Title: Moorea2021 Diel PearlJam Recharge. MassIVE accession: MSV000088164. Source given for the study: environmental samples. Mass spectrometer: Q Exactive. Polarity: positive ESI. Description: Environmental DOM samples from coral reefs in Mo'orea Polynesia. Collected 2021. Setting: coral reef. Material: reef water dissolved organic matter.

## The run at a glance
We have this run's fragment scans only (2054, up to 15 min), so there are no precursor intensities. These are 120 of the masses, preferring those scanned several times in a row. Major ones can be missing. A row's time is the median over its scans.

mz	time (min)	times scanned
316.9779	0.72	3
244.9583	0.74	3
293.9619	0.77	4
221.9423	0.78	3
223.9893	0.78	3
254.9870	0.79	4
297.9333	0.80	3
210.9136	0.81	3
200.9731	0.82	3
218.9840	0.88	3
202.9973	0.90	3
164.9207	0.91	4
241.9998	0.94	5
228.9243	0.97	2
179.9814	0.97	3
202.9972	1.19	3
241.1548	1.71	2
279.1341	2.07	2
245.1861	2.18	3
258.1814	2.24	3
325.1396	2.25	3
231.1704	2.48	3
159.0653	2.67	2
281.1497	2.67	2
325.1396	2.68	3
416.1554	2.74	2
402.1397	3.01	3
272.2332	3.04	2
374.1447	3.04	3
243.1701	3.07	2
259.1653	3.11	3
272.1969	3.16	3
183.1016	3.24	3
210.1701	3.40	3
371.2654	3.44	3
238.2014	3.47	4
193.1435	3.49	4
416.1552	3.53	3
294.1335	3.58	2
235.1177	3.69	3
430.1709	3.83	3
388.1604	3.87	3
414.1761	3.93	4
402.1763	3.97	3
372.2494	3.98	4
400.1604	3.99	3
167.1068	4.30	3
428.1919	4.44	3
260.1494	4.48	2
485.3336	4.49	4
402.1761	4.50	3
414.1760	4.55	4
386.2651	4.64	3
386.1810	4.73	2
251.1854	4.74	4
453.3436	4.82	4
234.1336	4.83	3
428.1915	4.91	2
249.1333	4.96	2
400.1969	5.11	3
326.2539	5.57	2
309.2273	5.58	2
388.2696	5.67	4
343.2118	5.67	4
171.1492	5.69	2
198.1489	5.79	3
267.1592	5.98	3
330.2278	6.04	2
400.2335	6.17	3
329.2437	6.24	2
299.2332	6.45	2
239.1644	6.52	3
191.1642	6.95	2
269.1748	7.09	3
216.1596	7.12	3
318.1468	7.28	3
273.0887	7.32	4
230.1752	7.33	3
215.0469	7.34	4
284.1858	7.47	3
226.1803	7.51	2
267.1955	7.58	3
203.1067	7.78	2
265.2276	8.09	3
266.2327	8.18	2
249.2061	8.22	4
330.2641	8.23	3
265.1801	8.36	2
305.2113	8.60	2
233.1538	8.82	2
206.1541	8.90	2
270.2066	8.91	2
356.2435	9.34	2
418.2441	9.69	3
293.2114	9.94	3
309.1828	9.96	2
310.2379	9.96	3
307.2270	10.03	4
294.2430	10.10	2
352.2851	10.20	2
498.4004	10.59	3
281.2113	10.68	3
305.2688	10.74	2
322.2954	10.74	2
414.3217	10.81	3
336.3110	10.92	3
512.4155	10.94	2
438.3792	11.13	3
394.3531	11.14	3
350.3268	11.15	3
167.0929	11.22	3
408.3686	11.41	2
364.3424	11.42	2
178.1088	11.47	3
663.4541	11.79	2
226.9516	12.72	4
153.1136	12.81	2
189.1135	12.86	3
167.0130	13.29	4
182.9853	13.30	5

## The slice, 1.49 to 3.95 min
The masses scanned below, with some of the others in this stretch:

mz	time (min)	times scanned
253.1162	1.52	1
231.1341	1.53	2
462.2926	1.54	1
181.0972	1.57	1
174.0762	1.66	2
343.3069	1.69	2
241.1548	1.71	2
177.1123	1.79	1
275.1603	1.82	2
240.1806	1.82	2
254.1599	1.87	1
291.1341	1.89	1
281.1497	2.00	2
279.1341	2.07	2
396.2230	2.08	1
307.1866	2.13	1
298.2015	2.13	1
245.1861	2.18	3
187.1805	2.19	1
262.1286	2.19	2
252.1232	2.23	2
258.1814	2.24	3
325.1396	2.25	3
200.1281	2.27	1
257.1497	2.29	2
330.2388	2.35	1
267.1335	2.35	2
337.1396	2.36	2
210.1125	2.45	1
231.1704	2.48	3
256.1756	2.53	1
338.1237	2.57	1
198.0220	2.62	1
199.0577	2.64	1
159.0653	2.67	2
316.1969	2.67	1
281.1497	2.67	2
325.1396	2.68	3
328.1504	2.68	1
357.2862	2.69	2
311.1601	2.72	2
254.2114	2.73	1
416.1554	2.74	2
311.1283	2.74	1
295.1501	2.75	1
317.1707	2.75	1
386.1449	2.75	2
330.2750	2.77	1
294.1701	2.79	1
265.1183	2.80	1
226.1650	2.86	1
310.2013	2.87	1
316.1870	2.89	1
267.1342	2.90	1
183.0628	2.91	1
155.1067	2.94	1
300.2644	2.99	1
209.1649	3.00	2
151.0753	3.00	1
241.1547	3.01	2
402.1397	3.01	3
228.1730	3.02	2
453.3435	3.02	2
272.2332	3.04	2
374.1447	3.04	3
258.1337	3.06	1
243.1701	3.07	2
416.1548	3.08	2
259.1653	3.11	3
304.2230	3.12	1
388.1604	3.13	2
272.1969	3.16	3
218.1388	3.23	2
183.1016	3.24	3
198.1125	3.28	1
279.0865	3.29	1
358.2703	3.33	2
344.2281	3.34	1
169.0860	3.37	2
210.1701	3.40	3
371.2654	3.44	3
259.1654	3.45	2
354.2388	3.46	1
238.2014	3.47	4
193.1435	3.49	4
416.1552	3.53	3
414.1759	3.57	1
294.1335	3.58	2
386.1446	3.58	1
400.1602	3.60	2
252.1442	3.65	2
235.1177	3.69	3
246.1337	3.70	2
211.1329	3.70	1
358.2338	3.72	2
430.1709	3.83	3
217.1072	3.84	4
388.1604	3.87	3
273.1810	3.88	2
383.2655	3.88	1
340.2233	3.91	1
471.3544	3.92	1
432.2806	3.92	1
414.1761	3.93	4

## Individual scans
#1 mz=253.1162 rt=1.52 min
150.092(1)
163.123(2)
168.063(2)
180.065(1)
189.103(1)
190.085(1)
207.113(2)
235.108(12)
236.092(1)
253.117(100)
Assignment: C10H18N2NaO4+; most likely C10H18N2O4 as [M+Na]+. No structure assigned.

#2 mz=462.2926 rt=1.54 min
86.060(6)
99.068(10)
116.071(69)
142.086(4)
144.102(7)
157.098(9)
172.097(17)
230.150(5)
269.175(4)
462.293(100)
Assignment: Ranked ion formulas (unconfirmed): C20H40N5O7+ 0.51. The first would be C20H39N5O7 as [M+H]+. Assuming C20H40N5O7+: fragment formulas: 269.175 C15H25O4+, 230.150 C10H20N3O3+, 172.097 C8H14NO3+, 157.098 C7H13N2O2+, 144.102 C7H14NO2+, 142.086 C7H12NO2+, 116.071 C5H10NO2+, 86.060 C4H8NO+.

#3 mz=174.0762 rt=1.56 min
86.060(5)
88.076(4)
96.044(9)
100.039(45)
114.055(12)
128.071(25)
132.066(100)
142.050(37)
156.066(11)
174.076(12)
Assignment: C7H12NO4+; most likely C7H11NO4 as [M+H]+. No structure assigned. (p = 0.90).
Annotated peaks: 174.076 = precursor; 156.066 = C7H10NO3+ (loss of H2O); 142.050 = C6H8NO3+ (loss of CH4O); 132.066 = C5H10NO3+ (loss of C2H2O); 128.071 = C6H10NO2+ (loss of CH2O2); 114.055 = C5H8NO2+ (loss of C2H4O2); 100.039 = C4H6NO2+ (loss of C3H6O2); 96.044 = C5H6NO+ (loss of C2H6O3); 88.076 = C4H10NO+ (loss of C3H2O3); 86.060 = C4H8NO+ (loss of C3H4O3)

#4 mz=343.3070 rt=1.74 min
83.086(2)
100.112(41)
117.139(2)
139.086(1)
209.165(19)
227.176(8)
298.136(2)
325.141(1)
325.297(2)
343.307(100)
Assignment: Tentatively N,N'-bis(6-aminohexyl)hexanediamide, NCCCCCCNC(=O)CCCCC(=O)NCCCCCCN (C18H38N4O2, [M+H]+). (p = 0.57).
Annotated peaks: 343.307 = precursor; 227.176 = C12H23N2O2+; 117.139 = C6H17N2+; 100.112 = C6H14N+; 83.086 = C6H11+
Chance of each structure for C18H38N4O2 [M+H]+: N,N'-bis(6-aminohexyl)hexanediamide, NCCCCCCNC(=O)CCCCC(=O)NCCCCCCN: 57%; something else: 43%

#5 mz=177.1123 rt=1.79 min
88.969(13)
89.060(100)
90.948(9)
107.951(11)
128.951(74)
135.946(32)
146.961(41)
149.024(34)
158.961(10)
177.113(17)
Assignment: Composition C8H17O4+; not identified further. Much of the strong signal is not assigned to this ion.

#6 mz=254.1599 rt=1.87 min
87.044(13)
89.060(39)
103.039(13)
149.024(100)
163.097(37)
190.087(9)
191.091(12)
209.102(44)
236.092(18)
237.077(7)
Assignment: Best ion formula, uncertain: C10H24NO6+. (p = 0.59).
Annotated peaks: 209.102 = C8H17O6+ (loss of C2H7N); 191.091 = C8H15O5+; 163.097 = C7H15O4+ (loss of C3H9NO2); 103.039 = C4H7O3+; 89.060 = C4H9O2+; 87.044 = C4H7O2+

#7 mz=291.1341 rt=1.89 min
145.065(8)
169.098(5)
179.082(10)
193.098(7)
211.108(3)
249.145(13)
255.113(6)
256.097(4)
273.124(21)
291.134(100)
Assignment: C15H19N2O4+; most likely C15H18N2O4 as [M+H]+. No structure assigned. (p = 0.72).
Annotated peaks: 291.134 = precursor; 273.124 = C15H17N2O3+ (loss of H2O); 256.097 = C15H14NO3+ (loss of H2O + NH3); 255.113 = C15H15N2O2+ (loss of 2 H2O); 211.108 = C10H15N2O3+ (loss of C5H4O); 193.098 = C10H13N2O2+ (loss of C5H6O2); 179.082 = C9H11N2O2+; 169.098 = C8H13N2O2+; 145.065 = C10H9O+

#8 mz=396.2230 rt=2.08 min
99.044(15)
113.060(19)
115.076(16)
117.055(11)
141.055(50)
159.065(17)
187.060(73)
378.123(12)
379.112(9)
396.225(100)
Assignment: Best ion formula, uncertain: C17H34NO9+. (p = 0.56).
Annotated peaks: 396.225 = precursor; 187.060 = C8H11O5+; 159.065 = C7H11O4+; 141.055 = C7H9O3+; 117.055 = C5H9O3+; 115.076 = C6H11O2+; 113.060 = C6H9O2+; 99.044 = C5H7O2+

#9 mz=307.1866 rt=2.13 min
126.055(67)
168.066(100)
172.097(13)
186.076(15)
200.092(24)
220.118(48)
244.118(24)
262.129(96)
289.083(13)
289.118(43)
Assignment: Neutral losses: C2H7N to 262.129. Low-mass fragments fit 172.097 C8H14NO3+.

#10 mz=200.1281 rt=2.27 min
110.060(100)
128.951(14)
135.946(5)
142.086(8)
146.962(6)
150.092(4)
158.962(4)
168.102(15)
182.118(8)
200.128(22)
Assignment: C10H18NO3+; most likely C10H17NO3 as [M+H]+. No structure assigned. (p = 0.78).
Annotated peaks: 200.128 = precursor; 182.118 = C10H16NO2+ (loss of H2O); 168.102 = C9H14NO2+ (loss of CH4O); 150.092 = C9H12NO+; 142.086 = C7H12NO2+ (loss of C3H6O); 110.060 = C6H8NO+ (loss of C4H10O2)

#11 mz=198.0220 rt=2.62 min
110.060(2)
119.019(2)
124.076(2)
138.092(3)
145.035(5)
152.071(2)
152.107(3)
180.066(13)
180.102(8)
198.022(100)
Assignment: Low-mass fragments fit 110.060 C6H8NO+.

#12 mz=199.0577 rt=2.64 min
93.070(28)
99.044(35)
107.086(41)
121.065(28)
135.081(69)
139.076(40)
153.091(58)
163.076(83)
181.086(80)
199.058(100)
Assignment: Best ion formula, uncertain: C7H12NaO5+. This ion alone may not settle the call. Much of the strong signal is not assigned to this ion.

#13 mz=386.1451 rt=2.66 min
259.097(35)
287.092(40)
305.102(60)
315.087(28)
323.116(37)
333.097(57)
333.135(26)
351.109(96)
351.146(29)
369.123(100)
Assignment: C17H24NO9+; most likely C17H20O9 as [M+NH4]+. No structure assigned. (p = 0.95).
Annotated peaks: 333.097 = C17H17O7+ (loss of 2 H2O + NH3); 315.087 = C17H15O6+; 305.102 = C16H17O6+; 287.092 = C16H15O5+; 259.097 = C15H15O4+

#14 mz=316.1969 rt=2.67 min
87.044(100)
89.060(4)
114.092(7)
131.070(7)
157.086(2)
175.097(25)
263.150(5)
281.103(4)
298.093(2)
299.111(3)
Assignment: Best ion formula, uncertain: C12H30NO8+. (p = 0.66).
Annotated peaks: 263.150 = C12H23O6+ (loss of 2 H2O + NH3); 131.070 = C6H11O3+; 87.044 = C4H7O2+

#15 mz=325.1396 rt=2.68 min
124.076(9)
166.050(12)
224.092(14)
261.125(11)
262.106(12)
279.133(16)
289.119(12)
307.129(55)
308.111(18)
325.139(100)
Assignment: C15H21N2O6+; most likely C15H20N2O6 as [M+H]+. No structure assigned. (p = 0.85).
Annotated peaks: 325.139 = precursor; 307.129 = C15H19N2O5+ (loss of H2O); 289.119 = C15H17N2O4+ (loss of 2 H2O); 279.133 = C14H19N2O4+ (loss of CH2O2); 224.092 = C11H14NO4+; 166.050 = C8H8NO3+; 124.076 = C7H10NO+

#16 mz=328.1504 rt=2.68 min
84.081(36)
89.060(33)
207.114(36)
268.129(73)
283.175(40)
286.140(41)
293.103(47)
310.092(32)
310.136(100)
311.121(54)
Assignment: Neutral losses: C2H2O to 286.140, C2H4O2 to 268.129. Low-mass fragments fit 89.060 C4H9O2+, 84.081 C5H10N+. Often a marker: 89.060 (polyethylene glycol unit), 84.081 (lysine or pipecolate immonium); isomers are possible.

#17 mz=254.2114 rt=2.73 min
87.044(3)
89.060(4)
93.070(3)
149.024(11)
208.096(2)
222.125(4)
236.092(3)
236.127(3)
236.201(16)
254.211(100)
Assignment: Best ion formula, uncertain: C15H28NO2+.

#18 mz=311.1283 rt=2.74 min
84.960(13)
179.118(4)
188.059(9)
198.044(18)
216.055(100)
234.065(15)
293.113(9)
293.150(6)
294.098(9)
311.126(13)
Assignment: Best ion formula, uncertain: C19H19O4+. The call may need more than this one scan. Much of the strong signal is not assigned to this ion.

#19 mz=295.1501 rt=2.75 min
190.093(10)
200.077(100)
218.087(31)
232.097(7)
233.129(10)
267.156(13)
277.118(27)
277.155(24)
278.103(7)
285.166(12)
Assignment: Neutral losses: CO to 267.156.

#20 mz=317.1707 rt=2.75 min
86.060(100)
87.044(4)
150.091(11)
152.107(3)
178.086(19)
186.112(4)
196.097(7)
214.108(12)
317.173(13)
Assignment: Tentatively 4-{5-[(3-carboxypropyl)carbamoyl]pentanamido}butanoic acid, O=C(O)CCCNC(=O)CCCCC(=O)NCCCC(=O)O (C14H24N2O6, [M+H]+). (p = 0.57).
Annotated peaks: 317.173 = precursor; 214.108 = C10H16NO4+; 196.097 = C10H14NO3+; 150.091 = C9H12NO+; 87.044 = C4H7O2+; 86.060 = C4H8NO+
Chance of each structure for C14H24N2O6 [M+H]+: 4-{5-[(3-carboxypropyl)carbamoyl]pentanamido}butanoic acid, O=C(O)CCCNC(=O)CCCCC(=O)NCCCC(=O)O: 57%; something else: 43%

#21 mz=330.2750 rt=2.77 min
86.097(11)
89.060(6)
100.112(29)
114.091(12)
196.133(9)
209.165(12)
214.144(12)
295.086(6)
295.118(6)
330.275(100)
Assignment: Best ion formula, uncertain: C17H36N3O3+. (p = 0.75).
Annotated peaks: 330.275 = precursor; 214.144 = C11H20NO3+; 114.091 = C6H12NO+; 100.112 = C6H14N+; 86.097 = C5H12N+

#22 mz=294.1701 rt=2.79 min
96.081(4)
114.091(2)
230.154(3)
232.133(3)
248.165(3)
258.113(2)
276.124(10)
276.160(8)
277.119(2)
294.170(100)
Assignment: Composition C16H24NO4+; not identified further. (p = 1.00).
Annotated peaks: 294.170 = precursor; 276.160 = C16H22NO3+ (loss of H2O); 248.165 = C15H22NO2+ (loss of CH2O2); 232.133 = C14H18NO2+ (loss of C2H6O2); 230.154 = C15H20NO+ (loss of CH2O2 + H2O); 114.091 = C6H12NO+; 96.081 = C6H10N+

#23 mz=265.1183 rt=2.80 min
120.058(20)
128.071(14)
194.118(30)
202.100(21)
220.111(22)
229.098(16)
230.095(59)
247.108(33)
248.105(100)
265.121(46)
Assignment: Composition C13H17N2O4+; not identified further. This scan alone may not settle the call.

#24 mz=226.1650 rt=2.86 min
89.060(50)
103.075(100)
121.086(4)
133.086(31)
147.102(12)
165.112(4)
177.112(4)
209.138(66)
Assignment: Likely COCCOCCOCCOCCO (C9H20O5, [M+NH4]+). (p = 0.81). Likely class: Organooxygen compounds.
Annotated peaks: 209.138 = C9H21O5+ (loss of NH3); 165.112 = C7H17O4+ (loss of C2H7NO); 147.102 = C7H15O3+; 133.086 = C6H13O3+; 121.086 = C5H13O3+; 103.075 = C5H11O2+; 89.060 = C4H9O2+
Chance of each structure for C9H20O5 [M+NH4]+: COCCOCCOCCOCCO: 81%; something else: 19%

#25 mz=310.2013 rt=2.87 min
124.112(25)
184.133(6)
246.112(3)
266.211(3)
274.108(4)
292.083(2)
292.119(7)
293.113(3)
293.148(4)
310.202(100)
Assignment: Best ion formula, uncertain: C17H28NO4+. This scan alone may not settle the call. (p = 0.74).
Annotated peaks: 310.202 = precursor; 266.211 = C16H28NO2+ (loss of CO2); 184.133 = C10H18NO2+; 124.112 = C8H14N+

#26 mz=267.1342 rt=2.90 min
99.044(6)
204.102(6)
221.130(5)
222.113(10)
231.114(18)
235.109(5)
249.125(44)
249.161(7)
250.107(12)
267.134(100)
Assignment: C13H19N2O4+; most likely C13H18N2O4 as [M+H]+. No structure assigned. (p = 0.76).
Annotated peaks: 267.134 = precursor; 250.107 = C13H16NO4+ (loss of NH3); 249.125 = C13H17N2O3+ (loss of H2O); 235.109 = C12H15N2O3+ (loss of CH4O); 231.114 = C13H15N2O2+ (loss of 2 H2O); 222.113 = C12H16NO3+ (loss of CH3NO); 221.130 = C12H17N2O2+ (loss of CH2O2); 204.102 = C12H14NO2+ (loss of CH5NO2); 99.044 = C5H7O2+

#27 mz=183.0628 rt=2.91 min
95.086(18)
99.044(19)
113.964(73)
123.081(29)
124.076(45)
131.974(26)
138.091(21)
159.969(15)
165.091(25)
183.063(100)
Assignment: Best ion formula, uncertain: C7H12NaO4+. This scan alone may not settle the call. Much of the strong signal is not assigned to this ion.

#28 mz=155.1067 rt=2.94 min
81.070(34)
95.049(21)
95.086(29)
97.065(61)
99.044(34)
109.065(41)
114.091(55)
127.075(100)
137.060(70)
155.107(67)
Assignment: C9H15O2+; most likely C9H14O2 as [M+H]+. No structure assigned. (p = 0.76).
Annotated peaks: 155.107 = precursor; 127.075 = C7H11O2+ (loss of C2H4); 109.065 = C7H9O+ (loss of C2H6O); 99.044 = C5H7O2+ (loss of C4H8); 97.065 = C6H9O+ (loss of C3H6O); 95.086 = C7H11+ (loss of C2H4O2); 95.049 = C6H7O+ (loss of C3H8O); 81.070 = C6H9+ (loss of C3H6O2)

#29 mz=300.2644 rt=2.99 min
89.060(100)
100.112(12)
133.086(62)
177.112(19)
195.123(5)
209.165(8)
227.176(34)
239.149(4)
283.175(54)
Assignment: Low-mass fragments fit 100.112 C6H14N+, 89.060 C4H9O2+. Often a marker: 89.060 (polyethylene glycol unit); isomers are possible.

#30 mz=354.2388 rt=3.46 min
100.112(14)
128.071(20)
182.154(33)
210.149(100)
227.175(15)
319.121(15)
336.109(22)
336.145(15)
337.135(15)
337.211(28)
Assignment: C18H32N3O4+; most likely C18H31N3O4 as [M+H]+. No structure assigned. (p = 0.85).
Annotated peaks: 227.175 = C12H23N2O2+; 210.149 = C12H20NO2+; 182.154 = C11H20NO+; 128.071 = C6H10NO2+; 100.112 = C6H14N+
Chance of each structure for C18H31N3O4 [M+H]+: O=C1CCCCC(=O)NC(=O)CCCCC(=O)NCCCCCCN1 (in silico): 11%; something else: 89%

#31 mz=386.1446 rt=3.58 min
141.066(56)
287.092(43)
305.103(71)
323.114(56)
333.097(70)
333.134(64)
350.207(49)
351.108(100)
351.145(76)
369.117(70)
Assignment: Composition C17H24NO9+; not identified further.

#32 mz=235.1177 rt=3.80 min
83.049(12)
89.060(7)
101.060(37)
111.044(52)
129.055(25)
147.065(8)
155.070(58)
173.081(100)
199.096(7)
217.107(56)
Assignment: Tentatively 6-[2-(2-hydroxyethoxy)ethoxy]-6-oxohexanoic acid, O=C(O)CCCCC(=O)OCCOCCO (C10H18O6, [M+H]+). (p = 0.53).
Annotated peaks: 217.107 = C10H17O5+ (loss of H2O); 199.096 = C10H15O4+ (loss of 2 H2O); 173.081 = C8H13O4+ (loss of C2H6O2); 155.070 = C8H11O3+; 147.065 = C6H11O4+ (loss of C4H8O2); 129.055 = C6H9O3+; 111.044 = C6H7O2+; 101.060 = C5H9O2+; 89.060 = C4H9O2+; 83.049 = C5H7O+
Chance of each structure for C10H18O6 [M+H]+: 6-[2-(2-hydroxyethoxy)ethoxy]-6-oxohexanoic acid, O=C(O)CCCCC(=O)OCCOCCO: 53%; bis(2-hydroxyethyl) hexanedioate, O=C(CCCCC(=O)OCCO)OCCO: 18%; something else: 29%

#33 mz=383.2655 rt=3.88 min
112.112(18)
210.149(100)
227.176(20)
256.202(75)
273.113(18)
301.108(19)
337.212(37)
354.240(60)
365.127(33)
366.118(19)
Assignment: C19H35N4O4+; most likely C19H34N4O4 as [M+H]+. No structure assigned. This scan alone may not settle the call. (p = 0.81).
Annotated peaks: 354.240 = C18H32N3O4+ (loss of CH3N); 337.212 = C18H29N2O4+ (loss of CH6N2); 256.202 = C13H26N3O2+; 227.176 = C12H23N2O2+; 210.149 = C12H20NO2+; 112.112 = C7H14N+

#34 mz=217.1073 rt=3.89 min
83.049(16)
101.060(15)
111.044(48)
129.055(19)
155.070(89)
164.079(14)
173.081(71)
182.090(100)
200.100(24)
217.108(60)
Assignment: C10H17O5+; most likely C10H16O5 as [M+H]+. No structure assigned. This scan alone may not settle the call. (p = 0.73).
Annotated peaks: 217.108 = precursor; 173.081 = C8H13O4+ (loss of C2H4O); 155.070 = C8H11O3+ (loss of C2H6O2); 129.055 = C6H9O3+ (loss of C4H8O2); 111.044 = C6H7O2+; 101.060 = C5H9O2+; 83.049 = C5H7O+
Chance of each structure: Lactone G (AA-DEG), O=C1CCCCC(=O)OCCOCCO1 as [M+H]+: 11%; bis(2-hydroxyethyl) hexanedioate, O=C(CCCCC(=O)OCCO)OCCO as [M+H-H2O]+: 3%; something else: 86%

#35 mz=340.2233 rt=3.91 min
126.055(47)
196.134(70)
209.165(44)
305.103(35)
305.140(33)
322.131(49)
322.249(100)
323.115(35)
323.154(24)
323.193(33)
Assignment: Best ion formula, uncertain: C17H30N3O4+. This ion alone may not settle the call.

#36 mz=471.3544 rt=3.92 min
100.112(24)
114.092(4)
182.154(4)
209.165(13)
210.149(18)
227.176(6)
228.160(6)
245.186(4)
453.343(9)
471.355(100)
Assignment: [M+H]+ of C24H46N4O5; a weak lead is NCCCCCCNC(=O)CCCCC(=O)NCCCCCCNC(=O)CCCCC(=O)O or something close to it. (p = 0.52).
Annotated peaks: 471.355 = precursor; 453.343 = C24H45N4O4+ (loss of H2O); 245.186 = C12H25N2O3+; 228.160 = C12H22NO3+; 227.176 = C12H23N2O2+; 210.149 = C12H20NO2+; 209.165 = C12H21N2O+; 182.154 = C11H20NO+; 114.092 = C6H12NO+; 100.112 = C6H14N+
Chance of each structure for C24H46N4O5 [M+H]+: NCCCCCCNC(=O)CCCCC(=O)NCCCCCCNC(=O)CCCCC(=O)O: 40%; something else: 60%

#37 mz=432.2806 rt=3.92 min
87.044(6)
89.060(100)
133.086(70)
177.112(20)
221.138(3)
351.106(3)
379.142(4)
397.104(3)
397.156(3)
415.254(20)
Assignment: Likely Nonaethylene glycol, OCCOCCOCCOCCOCCOCCOCCOCCOCCO (C18H38O10, [M+NH4]+). (p = 0.87).
Annotated peaks: 415.254 = C18H39O10+ (loss of NH3); 177.112 = C8H17O4+; 133.086 = C6H13O3+; 89.060 = C4H9O2+; 87.044 = C4H7O2+
Chance of each structure for C18H38O10 [M+NH4]+: Nonaethylene glycol, OCCOCCOCCOCCOCCOCCOCCOCCOCCO: 87%; something else: 13%

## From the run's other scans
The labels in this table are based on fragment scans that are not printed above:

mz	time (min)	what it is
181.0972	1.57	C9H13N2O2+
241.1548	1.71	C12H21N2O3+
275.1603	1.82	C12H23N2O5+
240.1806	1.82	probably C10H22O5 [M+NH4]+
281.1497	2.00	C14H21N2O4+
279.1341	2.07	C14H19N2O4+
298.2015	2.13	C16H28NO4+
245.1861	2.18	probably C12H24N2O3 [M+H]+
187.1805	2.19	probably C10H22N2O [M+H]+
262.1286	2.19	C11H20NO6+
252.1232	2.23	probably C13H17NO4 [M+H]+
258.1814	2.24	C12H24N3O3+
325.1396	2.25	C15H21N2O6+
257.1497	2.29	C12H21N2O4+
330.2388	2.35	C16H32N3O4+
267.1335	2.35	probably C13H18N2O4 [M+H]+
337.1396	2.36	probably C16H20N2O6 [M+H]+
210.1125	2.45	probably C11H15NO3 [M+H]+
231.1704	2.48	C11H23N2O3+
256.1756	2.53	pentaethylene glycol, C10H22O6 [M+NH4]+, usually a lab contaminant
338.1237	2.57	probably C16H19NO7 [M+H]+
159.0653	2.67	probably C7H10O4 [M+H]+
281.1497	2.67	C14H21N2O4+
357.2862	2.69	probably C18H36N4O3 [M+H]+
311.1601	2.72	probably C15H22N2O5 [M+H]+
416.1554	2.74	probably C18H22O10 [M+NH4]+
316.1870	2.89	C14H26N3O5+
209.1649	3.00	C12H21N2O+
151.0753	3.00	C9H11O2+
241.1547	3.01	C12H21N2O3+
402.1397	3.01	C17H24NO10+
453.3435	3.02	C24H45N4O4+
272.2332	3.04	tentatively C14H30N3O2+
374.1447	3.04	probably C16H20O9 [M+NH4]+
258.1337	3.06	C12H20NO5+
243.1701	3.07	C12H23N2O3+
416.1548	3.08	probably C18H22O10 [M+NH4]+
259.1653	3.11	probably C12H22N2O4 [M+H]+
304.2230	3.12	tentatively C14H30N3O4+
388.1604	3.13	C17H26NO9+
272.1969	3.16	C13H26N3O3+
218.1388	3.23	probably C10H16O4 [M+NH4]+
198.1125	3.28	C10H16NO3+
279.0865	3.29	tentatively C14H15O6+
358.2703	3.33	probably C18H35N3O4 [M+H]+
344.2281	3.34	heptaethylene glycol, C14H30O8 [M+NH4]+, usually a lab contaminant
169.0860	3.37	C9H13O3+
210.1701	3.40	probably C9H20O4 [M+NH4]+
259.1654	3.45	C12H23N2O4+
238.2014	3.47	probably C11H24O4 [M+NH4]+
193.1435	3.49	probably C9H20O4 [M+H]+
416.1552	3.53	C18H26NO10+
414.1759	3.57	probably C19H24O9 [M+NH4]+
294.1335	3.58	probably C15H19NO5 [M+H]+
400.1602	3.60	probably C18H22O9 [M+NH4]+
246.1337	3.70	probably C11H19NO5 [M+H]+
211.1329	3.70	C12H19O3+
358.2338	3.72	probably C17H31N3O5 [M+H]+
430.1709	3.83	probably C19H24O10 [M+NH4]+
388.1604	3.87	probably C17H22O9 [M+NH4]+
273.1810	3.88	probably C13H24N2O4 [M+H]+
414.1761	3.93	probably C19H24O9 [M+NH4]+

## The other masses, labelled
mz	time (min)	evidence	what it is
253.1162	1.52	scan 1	probably C10H18N2O4 [M+Na]+
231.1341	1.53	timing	probably [M+H]+ of the molecule that gives 253.1162 (C10H18N2O4)
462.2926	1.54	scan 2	unassigned
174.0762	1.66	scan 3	probably C7H11NO4 [M+H]+
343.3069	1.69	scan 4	tentatively N,N'-bis(6-aminohexyl)hexanediamide, C18H38N4O2 [M+H]+, usually a lab contaminant
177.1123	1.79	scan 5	probably C8H17O4+ (the spectrum may be mixed)
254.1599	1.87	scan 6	tentatively C10H24NO6+
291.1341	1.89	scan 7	probably C15H18N2O4 [M+H]+
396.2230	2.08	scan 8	tentatively C17H34NO9+
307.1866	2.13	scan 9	unassigned
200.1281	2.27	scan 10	probably C10H17NO3 [M+H]+
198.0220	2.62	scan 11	unassigned
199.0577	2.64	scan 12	tentatively C7H12NaO5+ (the spectrum may be mixed)
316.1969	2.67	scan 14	tentatively C12H30NO8+
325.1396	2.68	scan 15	probably C15H20N2O6 [M+H]+
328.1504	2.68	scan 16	unassigned
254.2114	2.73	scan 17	tentatively C15H28NO2+
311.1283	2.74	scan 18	tentatively C19H19O4+ (the spectrum may be mixed)
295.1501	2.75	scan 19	unassigned
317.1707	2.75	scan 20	tentatively 4-{5-[(3-carboxypropyl)carbamoyl]pentanamido}butanoic acid, C14H24N2O6 [M+H]+
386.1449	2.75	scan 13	probably C17H20O9 [M+NH4]+
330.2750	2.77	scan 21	tentatively C17H36N3O3+
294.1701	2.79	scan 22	C16H24NO4+
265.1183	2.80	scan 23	probably C13H17N2O4+
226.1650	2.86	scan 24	likely COCCOCCOCCOCCO, C9H20O5 [M+NH4]+, usually a lab contaminant
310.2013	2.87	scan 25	tentatively C17H28NO4+
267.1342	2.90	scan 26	probably C13H18N2O4 [M+H]+
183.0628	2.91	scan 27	tentatively C7H12NaO4+ (the spectrum may be mixed)
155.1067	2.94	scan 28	probably C9H14O2 [M+H]+
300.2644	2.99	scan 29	unassigned
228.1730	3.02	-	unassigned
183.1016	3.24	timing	probably [M+H-H2O]+ of the molecule that gives 218.1388 (C10H16O4)
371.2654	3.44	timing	probably [M+NH4]+ of the molecule that gives 354.2388 (C18H31N3O4)
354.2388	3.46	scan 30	probably C18H31N3O4 [M+H]+
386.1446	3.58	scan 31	probably C17H24NO9+
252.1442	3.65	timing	probably [M+NH4]+ of the molecule that gives 235.1177 (C10H18O6), usually a lab contaminant
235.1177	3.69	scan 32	tentatively 6-[2-(2-hydroxyethoxy)ethoxy]-6-oxohexanoic acid, C10H18O6 [M+H]+, usually a lab contaminant
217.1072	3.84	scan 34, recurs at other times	probably C10H16O5 [M+H]+ (perhaps background, or a peak's tail)
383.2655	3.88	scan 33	probably C19H34N4O4 [M+H]+
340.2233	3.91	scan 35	tentatively C17H30N3O4+
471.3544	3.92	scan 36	tentatively NCCCCCCNC(=O)CCCCC(=O)NCCCCCCNC(=O)CCCCC(=O)O or an isomer, C24H46N4O5 [M+H]+, usually a lab contaminant
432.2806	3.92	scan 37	likely Nonaethylene glycol, C18H38O10 [M+NH4]+, usually a lab contaminant

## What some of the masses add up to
- At 1.52 min, 2 masses probably come from one molecule, C10H18N2O4: 253.1162 [M+Na]+ and 231.1341 [M+H]+.
- At 3.23 min, 2 masses probably come from one molecule, C10H16O4: 218.1388 [M+NH4]+ and 183.1016 [M+H-H2O]+.
- At 3.46 min, 2 masses probably come from one molecule, C18H31N3O4: 354.2388 [M+H]+ and 371.2654 [M+NH4]+.
- At 3.69 min, 2 masses probably come from one molecule, tentatively 6-[2-(2-hydroxyethoxy)ethoxy]-6-oxohexanoic acid (C10H18O6), usually a lab contaminant: 235.1177 [M+H]+ and 252.1442 [M+NH4]+.